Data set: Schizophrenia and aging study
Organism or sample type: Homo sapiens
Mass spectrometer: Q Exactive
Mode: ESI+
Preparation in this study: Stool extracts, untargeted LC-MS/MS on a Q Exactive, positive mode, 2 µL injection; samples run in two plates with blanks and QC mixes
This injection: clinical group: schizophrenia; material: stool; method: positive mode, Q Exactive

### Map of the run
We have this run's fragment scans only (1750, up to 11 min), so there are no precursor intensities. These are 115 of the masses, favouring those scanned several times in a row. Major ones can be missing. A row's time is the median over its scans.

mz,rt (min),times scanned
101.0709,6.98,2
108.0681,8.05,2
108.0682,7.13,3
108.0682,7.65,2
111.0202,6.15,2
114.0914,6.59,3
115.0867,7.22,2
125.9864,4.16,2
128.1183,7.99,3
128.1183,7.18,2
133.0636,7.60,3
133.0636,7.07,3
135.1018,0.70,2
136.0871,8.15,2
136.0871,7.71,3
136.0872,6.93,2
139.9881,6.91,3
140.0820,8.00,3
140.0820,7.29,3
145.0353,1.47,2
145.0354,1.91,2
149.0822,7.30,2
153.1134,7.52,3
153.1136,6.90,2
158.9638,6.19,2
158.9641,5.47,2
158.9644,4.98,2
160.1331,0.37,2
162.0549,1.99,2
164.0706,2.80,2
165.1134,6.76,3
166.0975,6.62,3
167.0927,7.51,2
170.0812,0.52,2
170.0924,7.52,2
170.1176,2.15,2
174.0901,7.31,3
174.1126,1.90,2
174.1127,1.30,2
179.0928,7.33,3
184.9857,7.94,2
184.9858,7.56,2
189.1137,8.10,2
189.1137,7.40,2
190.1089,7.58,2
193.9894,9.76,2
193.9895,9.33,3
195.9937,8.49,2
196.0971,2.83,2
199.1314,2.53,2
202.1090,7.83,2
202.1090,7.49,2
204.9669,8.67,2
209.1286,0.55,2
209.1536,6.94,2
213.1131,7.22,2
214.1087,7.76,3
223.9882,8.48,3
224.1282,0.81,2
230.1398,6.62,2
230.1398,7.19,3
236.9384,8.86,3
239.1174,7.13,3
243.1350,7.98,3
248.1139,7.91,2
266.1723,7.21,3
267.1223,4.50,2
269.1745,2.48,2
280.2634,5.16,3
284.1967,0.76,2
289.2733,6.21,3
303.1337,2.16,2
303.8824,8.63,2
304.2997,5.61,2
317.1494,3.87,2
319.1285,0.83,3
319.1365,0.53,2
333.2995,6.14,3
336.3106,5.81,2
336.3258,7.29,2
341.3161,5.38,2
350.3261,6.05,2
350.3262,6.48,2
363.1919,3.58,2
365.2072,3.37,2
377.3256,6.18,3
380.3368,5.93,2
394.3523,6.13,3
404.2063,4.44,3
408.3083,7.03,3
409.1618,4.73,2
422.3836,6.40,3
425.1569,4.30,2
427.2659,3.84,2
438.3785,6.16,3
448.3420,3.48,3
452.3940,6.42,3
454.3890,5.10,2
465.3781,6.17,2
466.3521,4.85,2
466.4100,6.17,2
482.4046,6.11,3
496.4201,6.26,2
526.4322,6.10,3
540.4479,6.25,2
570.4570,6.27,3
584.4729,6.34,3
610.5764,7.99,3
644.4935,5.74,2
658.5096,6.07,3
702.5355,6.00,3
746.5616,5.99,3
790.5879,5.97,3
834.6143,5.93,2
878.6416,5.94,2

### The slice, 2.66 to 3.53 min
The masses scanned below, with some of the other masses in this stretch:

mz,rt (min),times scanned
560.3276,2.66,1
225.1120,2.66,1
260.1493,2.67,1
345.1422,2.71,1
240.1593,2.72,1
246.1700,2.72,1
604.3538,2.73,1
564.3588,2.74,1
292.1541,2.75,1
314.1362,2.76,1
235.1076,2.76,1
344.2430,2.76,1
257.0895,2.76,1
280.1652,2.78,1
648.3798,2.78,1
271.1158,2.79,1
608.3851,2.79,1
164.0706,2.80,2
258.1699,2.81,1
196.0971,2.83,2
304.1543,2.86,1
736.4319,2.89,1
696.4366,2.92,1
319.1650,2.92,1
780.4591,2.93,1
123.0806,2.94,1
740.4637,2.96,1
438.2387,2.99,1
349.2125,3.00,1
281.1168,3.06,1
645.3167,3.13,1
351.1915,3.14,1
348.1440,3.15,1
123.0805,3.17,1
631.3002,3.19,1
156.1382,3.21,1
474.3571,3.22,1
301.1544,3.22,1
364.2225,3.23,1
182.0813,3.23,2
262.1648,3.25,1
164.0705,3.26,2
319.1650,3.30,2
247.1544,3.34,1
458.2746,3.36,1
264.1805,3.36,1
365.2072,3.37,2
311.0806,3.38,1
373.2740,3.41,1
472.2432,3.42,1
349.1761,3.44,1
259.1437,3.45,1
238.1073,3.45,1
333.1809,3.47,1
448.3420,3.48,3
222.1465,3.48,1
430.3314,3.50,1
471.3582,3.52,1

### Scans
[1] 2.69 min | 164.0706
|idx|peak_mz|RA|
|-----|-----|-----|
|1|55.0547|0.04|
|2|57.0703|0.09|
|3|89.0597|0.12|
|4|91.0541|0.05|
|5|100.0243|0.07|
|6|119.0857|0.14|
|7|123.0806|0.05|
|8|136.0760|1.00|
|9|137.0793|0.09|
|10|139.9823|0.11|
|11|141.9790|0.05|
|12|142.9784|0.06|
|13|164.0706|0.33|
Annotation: Composition C9H10NO2+; not identified further.
Candidates for C9H11NO3 [M+H-H2O]+, with the chance of each: Tyrosine, NC(Cc1ccc(O)cc1)C(=O)O (0.15) | something else (0.85)
Peak formulas, by exact mass: 164.0706 C9H10NO2+ precursor | 136.0760 C8H10NO+ (loss of CO) | 91.0541 C7H7+ (loss of C2H3NO2) | 55.0547 C4H7+

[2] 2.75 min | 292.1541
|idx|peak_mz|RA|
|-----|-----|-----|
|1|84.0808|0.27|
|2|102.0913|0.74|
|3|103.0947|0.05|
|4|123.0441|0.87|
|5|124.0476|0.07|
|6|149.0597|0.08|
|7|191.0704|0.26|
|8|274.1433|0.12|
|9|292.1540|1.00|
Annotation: Composition C16H22NO4+; not identified further.
Peak formulas, by exact mass: 292.1540 C16H22NO4+ precursor | 274.1433 C16H20NO3+ (loss of H2O) | 191.0704 C11H11O3+ | 149.0597 C9H9O2+ | 123.0441 C7H7O2+ | 102.0913 C5H12NO+ | 84.0808 C5H10N+

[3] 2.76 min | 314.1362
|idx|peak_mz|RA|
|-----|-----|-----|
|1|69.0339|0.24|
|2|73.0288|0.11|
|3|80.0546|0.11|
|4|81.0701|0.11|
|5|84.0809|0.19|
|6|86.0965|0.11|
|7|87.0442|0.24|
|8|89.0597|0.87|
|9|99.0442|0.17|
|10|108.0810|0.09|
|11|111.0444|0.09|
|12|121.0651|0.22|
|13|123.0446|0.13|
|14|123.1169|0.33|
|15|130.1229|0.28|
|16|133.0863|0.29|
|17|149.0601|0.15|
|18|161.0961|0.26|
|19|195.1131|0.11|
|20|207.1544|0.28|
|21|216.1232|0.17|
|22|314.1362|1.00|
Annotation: Composition C16H21NNaO4+; not identified further. Another ion of the same compound would help confirm this.
Peak formulas, by exact mass: 314.1362 C16H21NNaO4+ precursor | 216.1232 C10H18NO4+ (loss of C6H3Na) | 161.0961 C11H13O+ | 149.0601 C9H9O2+ | 130.1229 C7H16NO+ | 123.1169 C9H15+ | 123.0446 C7H7O2+ | 121.0651 C8H9O+ | 111.0444 C6H7O2+ | 108.0810 C7H10N+ | 99.0442 C5H7O2+ | 87.0442 C4H7O2+ | 86.0965 C5H12N+ | 84.0809 C5H10N+ | 81.0701 C6H9+ | 73.0288 C3H5O2+ | 69.0339 C4H5O+

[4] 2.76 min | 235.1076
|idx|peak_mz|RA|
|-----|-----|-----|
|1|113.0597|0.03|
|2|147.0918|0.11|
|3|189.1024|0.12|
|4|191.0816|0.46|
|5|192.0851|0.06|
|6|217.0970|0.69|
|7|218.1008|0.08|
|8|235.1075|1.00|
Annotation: Composition C12H15N2O3+; not identified further.
Peak formulas, by exact mass: 235.1075 C12H15N2O3+ precursor | 217.0970 C12H13N2O2+ (loss of H2O) | 191.0816 C10H11N2O2+ (loss of C2H4O) | 189.1024 C11H13N2O+ (loss of CH2O2) | 147.0918 C9H11N2+ (loss of C3H4O3) | 113.0597 C6H9O2+

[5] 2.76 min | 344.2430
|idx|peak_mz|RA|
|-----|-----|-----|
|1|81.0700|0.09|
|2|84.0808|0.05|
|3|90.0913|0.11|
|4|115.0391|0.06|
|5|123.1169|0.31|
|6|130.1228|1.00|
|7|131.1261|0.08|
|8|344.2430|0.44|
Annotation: Ion C18H34NO5+, likely [M+H]+ of C18H33NO5; structure open.
Peak formulas, by exact mass: 344.2430 C18H34NO5+ precursor | 130.1228 C7H16NO+ | 123.1169 C9H15+ | 115.0391 C5H7O3+ | 90.0913 C4H12NO+ | 84.0808 C5H10N+ | 81.0700 C6H9+

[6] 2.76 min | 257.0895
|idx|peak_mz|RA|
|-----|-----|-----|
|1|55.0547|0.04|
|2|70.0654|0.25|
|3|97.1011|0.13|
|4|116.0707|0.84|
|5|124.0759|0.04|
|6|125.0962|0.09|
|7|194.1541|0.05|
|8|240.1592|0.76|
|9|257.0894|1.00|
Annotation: [M+Na]+ of C12H14N2O3; best candidate, uncertain: 4-(2-hydroxyethyl)-6,7-dimethyl-1H-quinoxaline-2,3-dione, Cc1cc2[nH]c(=O)c(=O)n(CCO)c2cc1C. Another ion of the same compound would help confirm this.
Peak formulas, by exact mass: 257.0894 C12H14N2NaO3+ precursor | 125.0962 C8H13O+ | 124.0759 C7H10NO+ | 116.0707 C5H10NO2+ | 70.0654 C4H8N+ | 55.0547 C4H7+

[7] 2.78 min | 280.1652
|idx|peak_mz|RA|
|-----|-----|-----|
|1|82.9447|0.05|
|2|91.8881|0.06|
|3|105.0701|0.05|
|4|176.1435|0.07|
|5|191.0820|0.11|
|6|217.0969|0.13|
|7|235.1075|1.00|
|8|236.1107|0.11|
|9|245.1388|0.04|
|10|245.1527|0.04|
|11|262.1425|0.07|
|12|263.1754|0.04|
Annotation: Best ion formula, uncertain: C14H22N3O3+.
Peak formulas, by exact mass: 235.1075 C12H15N2O3+ (loss of C2H7N) | 217.0969 C12H13N2O2+ | 191.0820 C10H11N2O2+ (loss of C4H11NO) | 176.1435 C12H18N+ | 105.0701 C8H9+

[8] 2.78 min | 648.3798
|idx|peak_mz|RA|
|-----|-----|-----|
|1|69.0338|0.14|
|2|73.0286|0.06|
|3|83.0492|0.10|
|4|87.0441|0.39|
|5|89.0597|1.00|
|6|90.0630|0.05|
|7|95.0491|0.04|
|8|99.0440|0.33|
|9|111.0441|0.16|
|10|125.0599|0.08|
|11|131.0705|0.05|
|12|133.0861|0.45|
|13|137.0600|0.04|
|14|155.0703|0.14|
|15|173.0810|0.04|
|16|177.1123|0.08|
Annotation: Ion C28H58NO15+, likely [M+NH4]+ of C28H54O15; structure open.
Candidates for C28H54O15 [M+NH4]+, with the chance of each: OCCOCCOCCOCCOCCOCCOC1COC2C(OCCOCCOCCOCCOCCO)COC12 (in silico) (0.14) | something else (0.86)
Peak formulas, by exact mass: 177.1123 C8H17O4+ | 173.0810 C8H13O4+ | 155.0703 C8H11O3+ | 137.0600 C8H9O2+ | 133.0861 C6H13O3+ | 131.0705 C6H11O3+ | 125.0599 C7H9O2+ | 111.0441 C6H7O2+ | 99.0440 C5H7O2+ | 95.0491 C6H7O+ | 89.0597 C4H9O2+ | 87.0441 C4H7O2+ | 83.0492 C5H7O+ | 73.0286 C3H5O2+ | 69.0338 C4H5O+

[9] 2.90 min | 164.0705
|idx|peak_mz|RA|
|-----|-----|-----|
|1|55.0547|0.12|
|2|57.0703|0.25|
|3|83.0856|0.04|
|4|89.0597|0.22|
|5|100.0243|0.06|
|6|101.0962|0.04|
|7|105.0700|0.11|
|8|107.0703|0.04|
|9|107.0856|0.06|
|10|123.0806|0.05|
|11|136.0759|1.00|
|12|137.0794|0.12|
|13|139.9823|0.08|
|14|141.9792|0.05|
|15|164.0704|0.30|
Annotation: Composition C9H10NO2+; not identified further.
Candidates for C9H11NO3 [M+H-H2O]+, with the chance of each: Tyrosine, NC(Cc1ccc(O)cc1)C(=O)O (0.15) | something else (0.85)
Peak formulas, by exact mass: 164.0704 C9H10NO2+ precursor | 136.0759 C8H10NO+ (loss of CO) | 105.0700 C8H9+ (loss of CHNO2) | 55.0547 C4H7+

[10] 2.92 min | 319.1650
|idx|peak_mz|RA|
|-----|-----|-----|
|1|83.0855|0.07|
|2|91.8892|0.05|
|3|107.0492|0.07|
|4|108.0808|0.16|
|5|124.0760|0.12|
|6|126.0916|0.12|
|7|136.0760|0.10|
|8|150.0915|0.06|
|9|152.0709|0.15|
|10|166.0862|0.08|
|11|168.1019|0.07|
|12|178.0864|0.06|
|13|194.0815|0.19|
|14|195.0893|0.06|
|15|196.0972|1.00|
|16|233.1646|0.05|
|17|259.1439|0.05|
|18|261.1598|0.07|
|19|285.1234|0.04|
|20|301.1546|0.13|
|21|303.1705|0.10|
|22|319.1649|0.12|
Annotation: Ion C17H23N2O4+, likely [M+H]+ of C17H22N2O4; structure open.
Peak formulas, by exact mass: 319.1649 C17H23N2O4+ precursor | 301.1546 C17H21N2O3+ (loss of H2O) | 285.1234 C16H17N2O3+ | 261.1598 C15H21N2O2+ (loss of C2H2O2) | 259.1439 C15H19N2O2+ (loss of C2H4O2) | 233.1646 C14H21N2O+ (loss of C3H2O3) | 196.0972 C10H14NO3+ | 194.0815 C10H12NO3+ | 178.0864 C10H12NO2+ | 168.1019 C9H14NO2+ | 166.0862 C9H12NO2+ | 152.0709 C8H10NO2+ | 150.0915 C9H12NO+ | 136.0760 C8H10NO+ | 126.0916 C7H12NO+ | 124.0760 C7H10NO+ | 108.0808 C7H10N+ | 107.0492 C7H7O+ | 83.0855 C6H11+

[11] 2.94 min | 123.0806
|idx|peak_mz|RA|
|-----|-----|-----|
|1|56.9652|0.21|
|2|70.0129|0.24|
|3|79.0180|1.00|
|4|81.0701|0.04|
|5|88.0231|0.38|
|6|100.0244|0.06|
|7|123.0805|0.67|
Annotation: Ion C8H11O+, likely [M+H]+ of C8H10O; structure open.
Peak formulas, by exact mass: 123.0805 C8H11O+ precursor | 81.0701 C6H9+ (loss of C2H2O) | 79.0180 C5H3O+ (loss of C3H8)

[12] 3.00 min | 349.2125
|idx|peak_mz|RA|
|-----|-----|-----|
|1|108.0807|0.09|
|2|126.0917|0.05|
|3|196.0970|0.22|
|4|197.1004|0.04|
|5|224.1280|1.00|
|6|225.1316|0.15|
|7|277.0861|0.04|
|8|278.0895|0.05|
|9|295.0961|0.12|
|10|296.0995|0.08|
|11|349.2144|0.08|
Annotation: Ranked ion formulas (unconfirmed): C19H29N2O4+, score 0.14. Low-mass fragments fit 126.0917 C7H12NO+, 108.0807 C7H10N+.

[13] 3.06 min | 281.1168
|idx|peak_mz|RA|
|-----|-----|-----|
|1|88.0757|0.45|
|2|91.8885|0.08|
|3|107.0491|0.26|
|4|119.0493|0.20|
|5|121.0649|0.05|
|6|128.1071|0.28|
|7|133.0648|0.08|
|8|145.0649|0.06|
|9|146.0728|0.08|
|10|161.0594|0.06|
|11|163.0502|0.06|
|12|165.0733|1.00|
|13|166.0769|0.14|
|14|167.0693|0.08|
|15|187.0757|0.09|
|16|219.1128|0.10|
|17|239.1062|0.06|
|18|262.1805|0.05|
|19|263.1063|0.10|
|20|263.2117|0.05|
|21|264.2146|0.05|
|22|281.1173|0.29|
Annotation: Best ion formula, uncertain: C18H17O3+.

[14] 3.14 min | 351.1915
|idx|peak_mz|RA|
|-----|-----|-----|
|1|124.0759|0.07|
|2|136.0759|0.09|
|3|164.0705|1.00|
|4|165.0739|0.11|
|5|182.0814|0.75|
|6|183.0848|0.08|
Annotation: Best ion formula, uncertain: C18H27N2O5+. Another ion of the same compound would help confirm this.
Peak formulas, by exact mass: 182.0814 C9H12NO3+ | 164.0705 C9H10NO2+ | 136.0759 C8H10NO+ | 124.0759 C7H10NO+

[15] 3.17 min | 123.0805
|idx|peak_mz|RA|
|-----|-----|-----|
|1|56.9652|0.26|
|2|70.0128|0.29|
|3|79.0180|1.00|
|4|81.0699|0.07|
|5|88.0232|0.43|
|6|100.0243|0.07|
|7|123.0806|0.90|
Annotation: Ion C8H11O+, likely [M+H]+ of C8H10O; structure open.
Peak formulas, by exact mass: 123.0806 C8H11O+ precursor | 81.0699 C6H9+ (loss of C2H2O) | 79.0180 C5H3O+ (loss of C3H8)

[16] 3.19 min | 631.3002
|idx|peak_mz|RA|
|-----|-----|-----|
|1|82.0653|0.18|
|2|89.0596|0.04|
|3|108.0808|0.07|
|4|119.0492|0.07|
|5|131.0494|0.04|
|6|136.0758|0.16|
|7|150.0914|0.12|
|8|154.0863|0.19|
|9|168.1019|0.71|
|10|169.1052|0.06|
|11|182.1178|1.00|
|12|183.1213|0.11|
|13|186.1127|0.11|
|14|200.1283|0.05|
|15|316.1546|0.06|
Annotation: Low-mass fragments fit 154.0863 C8H12NO2+, 150.0914 C9H12NO+, 136.0758 C8H10NO+, 108.0808 C7H10N+, 82.0653 C5H8N+. Possible markers: 136.0758 (tyrosine immonium).

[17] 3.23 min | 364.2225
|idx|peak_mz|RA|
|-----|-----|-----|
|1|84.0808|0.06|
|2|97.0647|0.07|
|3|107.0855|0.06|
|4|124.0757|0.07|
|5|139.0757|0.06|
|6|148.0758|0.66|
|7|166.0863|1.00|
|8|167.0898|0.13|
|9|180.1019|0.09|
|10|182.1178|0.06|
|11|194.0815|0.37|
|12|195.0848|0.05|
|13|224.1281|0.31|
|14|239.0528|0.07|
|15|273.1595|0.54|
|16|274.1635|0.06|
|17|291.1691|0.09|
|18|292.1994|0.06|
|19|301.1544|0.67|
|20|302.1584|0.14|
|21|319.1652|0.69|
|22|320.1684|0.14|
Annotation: Ranked ion formulas (unconfirmed): C19H30N3O4+, score 0.53. The first would be C19H29N3O4 as [M+H]+. If C19H30N3O4+: fragments: 319.1652 C17H23N2O4+, 301.1544 C17H21N2O3+, 273.1595 C16H21N2O2+, 224.1281 C12H18NO3+, 194.0815 C10H12NO3+, 182.1178 C10H16NO2+, 180.1019 C10H14NO2+, 166.0863 C9H12NO2+, 148.0758 C9H10NO+, 139.0757 C8H11O2+, 124.0757 C7H10NO+, 107.0855 C8H11+, 97.0647 C6H9O+, 84.0808 C5H10N+. Neutral losses: C2H7N to 319.1652, C3H9NO2 to 273.1595.

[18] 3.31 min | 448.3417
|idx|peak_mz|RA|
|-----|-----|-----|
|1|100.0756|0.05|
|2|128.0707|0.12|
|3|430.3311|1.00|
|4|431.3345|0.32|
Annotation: Composition C27H46NO4+; not identified further. Likely class: Steroids and steroid derivatives.
Peak formulas, by exact mass: 430.3311 C27H44NO3+ (loss of H2O) | 128.0707 C6H10NO2+ | 100.0756 C5H10NO+

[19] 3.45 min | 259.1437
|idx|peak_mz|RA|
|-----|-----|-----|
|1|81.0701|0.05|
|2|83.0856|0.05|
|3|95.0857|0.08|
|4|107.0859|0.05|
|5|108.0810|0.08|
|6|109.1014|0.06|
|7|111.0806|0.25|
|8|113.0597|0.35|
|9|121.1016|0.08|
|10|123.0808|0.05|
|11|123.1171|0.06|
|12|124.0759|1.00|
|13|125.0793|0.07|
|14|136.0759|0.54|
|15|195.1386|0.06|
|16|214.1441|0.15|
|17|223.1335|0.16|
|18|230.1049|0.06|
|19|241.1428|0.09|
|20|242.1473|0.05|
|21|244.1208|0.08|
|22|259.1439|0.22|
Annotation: Ion C15H19N2O2+, likely [M+H]+ of C15H18N2O2; structure open.
Peak formulas, by exact mass: 259.1439 C15H19N2O2+ precursor | 136.0759 C8H10NO+ | 124.0759 C7H10NO+ | 123.1171 C9H15+ | 123.0808 C8H11O+ | 121.1016 C9H13+ | 113.0597 C6H9O2+ | 111.0806 C7H11O+ | 109.1014 C8H13+ | 108.0810 C7H10N+ | 107.0859 C8H11+ | 95.0857 C7H11+ | 83.0856 C6H11+ | 81.0701 C6H9+

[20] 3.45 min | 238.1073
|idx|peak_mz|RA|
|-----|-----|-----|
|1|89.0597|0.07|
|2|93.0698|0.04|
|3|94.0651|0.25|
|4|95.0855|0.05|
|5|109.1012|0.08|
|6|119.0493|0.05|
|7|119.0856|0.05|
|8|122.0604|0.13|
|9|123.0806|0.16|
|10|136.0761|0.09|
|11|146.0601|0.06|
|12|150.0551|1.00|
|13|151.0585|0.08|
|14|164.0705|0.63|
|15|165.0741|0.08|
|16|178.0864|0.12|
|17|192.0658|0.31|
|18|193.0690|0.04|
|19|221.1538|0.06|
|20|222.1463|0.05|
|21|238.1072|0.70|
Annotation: Composition C12H16NO4+; not identified further.
Peak formulas, by exact mass: 238.1072 C12H16NO4+ precursor | 192.0658 C10H10NO3+ (loss of C2H6O) | 178.0864 C10H12NO2+ (loss of C2H4O2) | 164.0705 C9H10NO2+ (loss of C3H6O2) | 150.0551 C8H8NO2+ (loss of C4H8O2) | 146.0601 C9H8NO+ (loss of C3H8O3) | 136.0761 C8H10NO+ | 123.0806 C8H11O+ | 122.0604 C7H8NO+ | 119.0856 C9H11+ | 119.0493 C8H7O+ | 109.1012 C8H13+ | 95.0855 C7H11+ | 94.0651 C6H8N+ | 93.0698 C7H9+ | 89.0597 C4H9O2+

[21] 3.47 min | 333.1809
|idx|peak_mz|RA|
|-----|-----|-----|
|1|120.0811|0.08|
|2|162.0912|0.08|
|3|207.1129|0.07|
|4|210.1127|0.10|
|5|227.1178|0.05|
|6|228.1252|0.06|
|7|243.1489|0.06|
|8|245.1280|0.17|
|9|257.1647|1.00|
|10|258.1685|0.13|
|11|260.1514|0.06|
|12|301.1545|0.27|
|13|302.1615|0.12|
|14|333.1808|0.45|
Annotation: Ion C18H25N2O4+, likely [M+H]+ of C18H24N2O4; structure open.
Peak formulas, by exact mass: 333.1808 C18H25N2O4+ precursor | 301.1545 C17H21N2O3+ (loss of CH4O) | 257.1647 C16H21N2O+ (loss of C2H4O3) | 245.1280 C14H17N2O2+ (loss of C4H8O2) | 243.1489 C15H19N2O+ (loss of C3H6O3) | 227.1178 C14H15N2O+ | 210.1127 C11H16NO3+ | 207.1129 C11H15N2O2+ | 162.0912 C10H12NO+ | 120.0811 C8H10N+

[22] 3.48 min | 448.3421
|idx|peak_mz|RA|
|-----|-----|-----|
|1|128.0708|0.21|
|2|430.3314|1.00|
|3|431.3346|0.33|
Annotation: Composition C27H46NO4+; not identified further. Likely class: Steroids and steroid derivatives.
Peak formulas, by exact mass: 430.3314 C27H44NO3+ (loss of H2O) | 128.0708 C6H10NO2+

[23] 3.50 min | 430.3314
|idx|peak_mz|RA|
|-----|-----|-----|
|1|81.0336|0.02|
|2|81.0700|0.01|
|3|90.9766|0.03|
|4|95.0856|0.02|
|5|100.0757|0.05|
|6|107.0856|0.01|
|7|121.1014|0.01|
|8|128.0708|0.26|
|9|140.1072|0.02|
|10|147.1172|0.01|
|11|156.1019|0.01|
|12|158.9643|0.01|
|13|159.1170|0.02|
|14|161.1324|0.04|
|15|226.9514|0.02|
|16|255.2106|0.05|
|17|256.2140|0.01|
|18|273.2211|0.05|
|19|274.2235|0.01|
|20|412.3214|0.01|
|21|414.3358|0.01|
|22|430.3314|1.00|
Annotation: Composition C27H44NO3+; not identified further.
Peak formulas, by exact mass: 430.3314 C27H44NO3+ precursor | 412.3214 C27H42NO2+ (loss of H2O) | 273.2211 C19H29O+ | 255.2106 C19H27+ | 161.1324 C12H17+ | 159.1170 C12H15+ | 156.1019 C8H14NO2+ | 147.1172 C11H15+ | 140.1072 C8H14NO+ | 128.0708 C6H10NO2+ | 121.1014 C9H13+ | 107.0856 C8H11+ | 100.0757 C5H10NO+ | 95.0856 C7H11+ | 81.0700 C6H9+ | 81.0336 C5H5O+

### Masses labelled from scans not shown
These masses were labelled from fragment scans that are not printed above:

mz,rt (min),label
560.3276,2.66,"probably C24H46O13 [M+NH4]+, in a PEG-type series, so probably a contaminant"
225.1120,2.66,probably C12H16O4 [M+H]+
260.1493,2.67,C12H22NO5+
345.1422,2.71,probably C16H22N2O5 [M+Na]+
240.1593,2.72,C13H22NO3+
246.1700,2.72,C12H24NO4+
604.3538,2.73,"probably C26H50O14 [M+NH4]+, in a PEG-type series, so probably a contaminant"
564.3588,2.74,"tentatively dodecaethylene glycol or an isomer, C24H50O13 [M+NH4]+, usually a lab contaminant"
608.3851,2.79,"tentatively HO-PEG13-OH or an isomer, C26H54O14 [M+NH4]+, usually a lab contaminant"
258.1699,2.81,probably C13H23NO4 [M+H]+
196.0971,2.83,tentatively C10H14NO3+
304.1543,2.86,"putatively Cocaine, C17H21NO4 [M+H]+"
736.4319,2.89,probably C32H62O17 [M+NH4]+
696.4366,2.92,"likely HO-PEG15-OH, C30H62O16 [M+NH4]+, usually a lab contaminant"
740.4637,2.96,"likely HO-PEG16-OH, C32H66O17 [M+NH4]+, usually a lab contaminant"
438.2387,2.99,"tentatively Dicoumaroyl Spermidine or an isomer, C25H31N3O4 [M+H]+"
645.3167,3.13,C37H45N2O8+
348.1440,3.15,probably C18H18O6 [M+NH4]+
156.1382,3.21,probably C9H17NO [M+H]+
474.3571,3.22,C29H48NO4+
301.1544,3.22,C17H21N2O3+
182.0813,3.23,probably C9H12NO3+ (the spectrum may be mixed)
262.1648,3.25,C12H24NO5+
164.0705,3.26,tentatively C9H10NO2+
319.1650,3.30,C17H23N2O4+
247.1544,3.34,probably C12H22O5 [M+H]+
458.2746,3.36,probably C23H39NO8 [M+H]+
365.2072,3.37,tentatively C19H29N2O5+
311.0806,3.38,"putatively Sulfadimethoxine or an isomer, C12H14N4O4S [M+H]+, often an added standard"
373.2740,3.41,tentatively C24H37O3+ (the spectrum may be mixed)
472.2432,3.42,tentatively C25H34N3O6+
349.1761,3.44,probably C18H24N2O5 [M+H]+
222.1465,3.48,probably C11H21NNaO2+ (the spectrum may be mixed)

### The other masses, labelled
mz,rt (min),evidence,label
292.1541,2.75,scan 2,C16H22NO4+
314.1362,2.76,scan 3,probably C16H21NNaO4+
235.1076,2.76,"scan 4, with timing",probably [M+H]+ of the molecule that gives 257.0895 (C12H14N2O3)
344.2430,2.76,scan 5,probably C18H33NO5 [M+H]+
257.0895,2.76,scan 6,"tentatively 4-(2-hydroxyethyl)-6,7-dimethyl-1H-quinoxaline-2,3-dione, C12H14N2O3 [M+Na]+"
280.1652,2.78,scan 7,tentatively C14H22N3O3+
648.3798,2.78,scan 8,"probably C28H54O15 [M+NH4]+, in a PEG-type series, so probably a contaminant"
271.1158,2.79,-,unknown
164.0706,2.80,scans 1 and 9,C9H10NO2+
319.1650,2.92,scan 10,probably C17H22N2O4 [M+H]+
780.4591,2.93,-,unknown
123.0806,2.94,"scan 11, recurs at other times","probably C8H10O [M+H]+ (perhaps background, or a peak's tail)"
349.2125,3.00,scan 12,unknown
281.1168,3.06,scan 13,tentatively C18H17O3+
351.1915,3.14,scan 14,tentatively C18H27N2O5+
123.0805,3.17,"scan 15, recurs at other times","probably C8H10O [M+H]+ (perhaps background, or a peak's tail)"
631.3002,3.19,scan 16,unknown
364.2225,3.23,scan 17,unknown
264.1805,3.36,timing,probably [M+NH4]+ of the molecule that gives 247.1544 (C12H22O5)
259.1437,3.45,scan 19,probably C15H18N2O2 [M+H]+
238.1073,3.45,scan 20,C12H16NO4+
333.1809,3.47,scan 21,probably C18H24N2O4 [M+H]+
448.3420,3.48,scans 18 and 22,C27H46NO4+
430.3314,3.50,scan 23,C27H44NO3+
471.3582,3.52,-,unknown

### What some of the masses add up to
- At 2.76 min, 2 masses probably come from one molecule, tentatively 4-(2-hydroxyethyl)-6,7-dimethyl-1H-quinoxaline-2,3-dione (C12H14N2O3): 257.0895 [M+Na]+ and 235.1076 [M+H]+.
- At 3.34 min, 2 masses probably come from one molecule, C12H22O5: 247.1544 [M+H]+ and 264.1805 [M+NH4]+.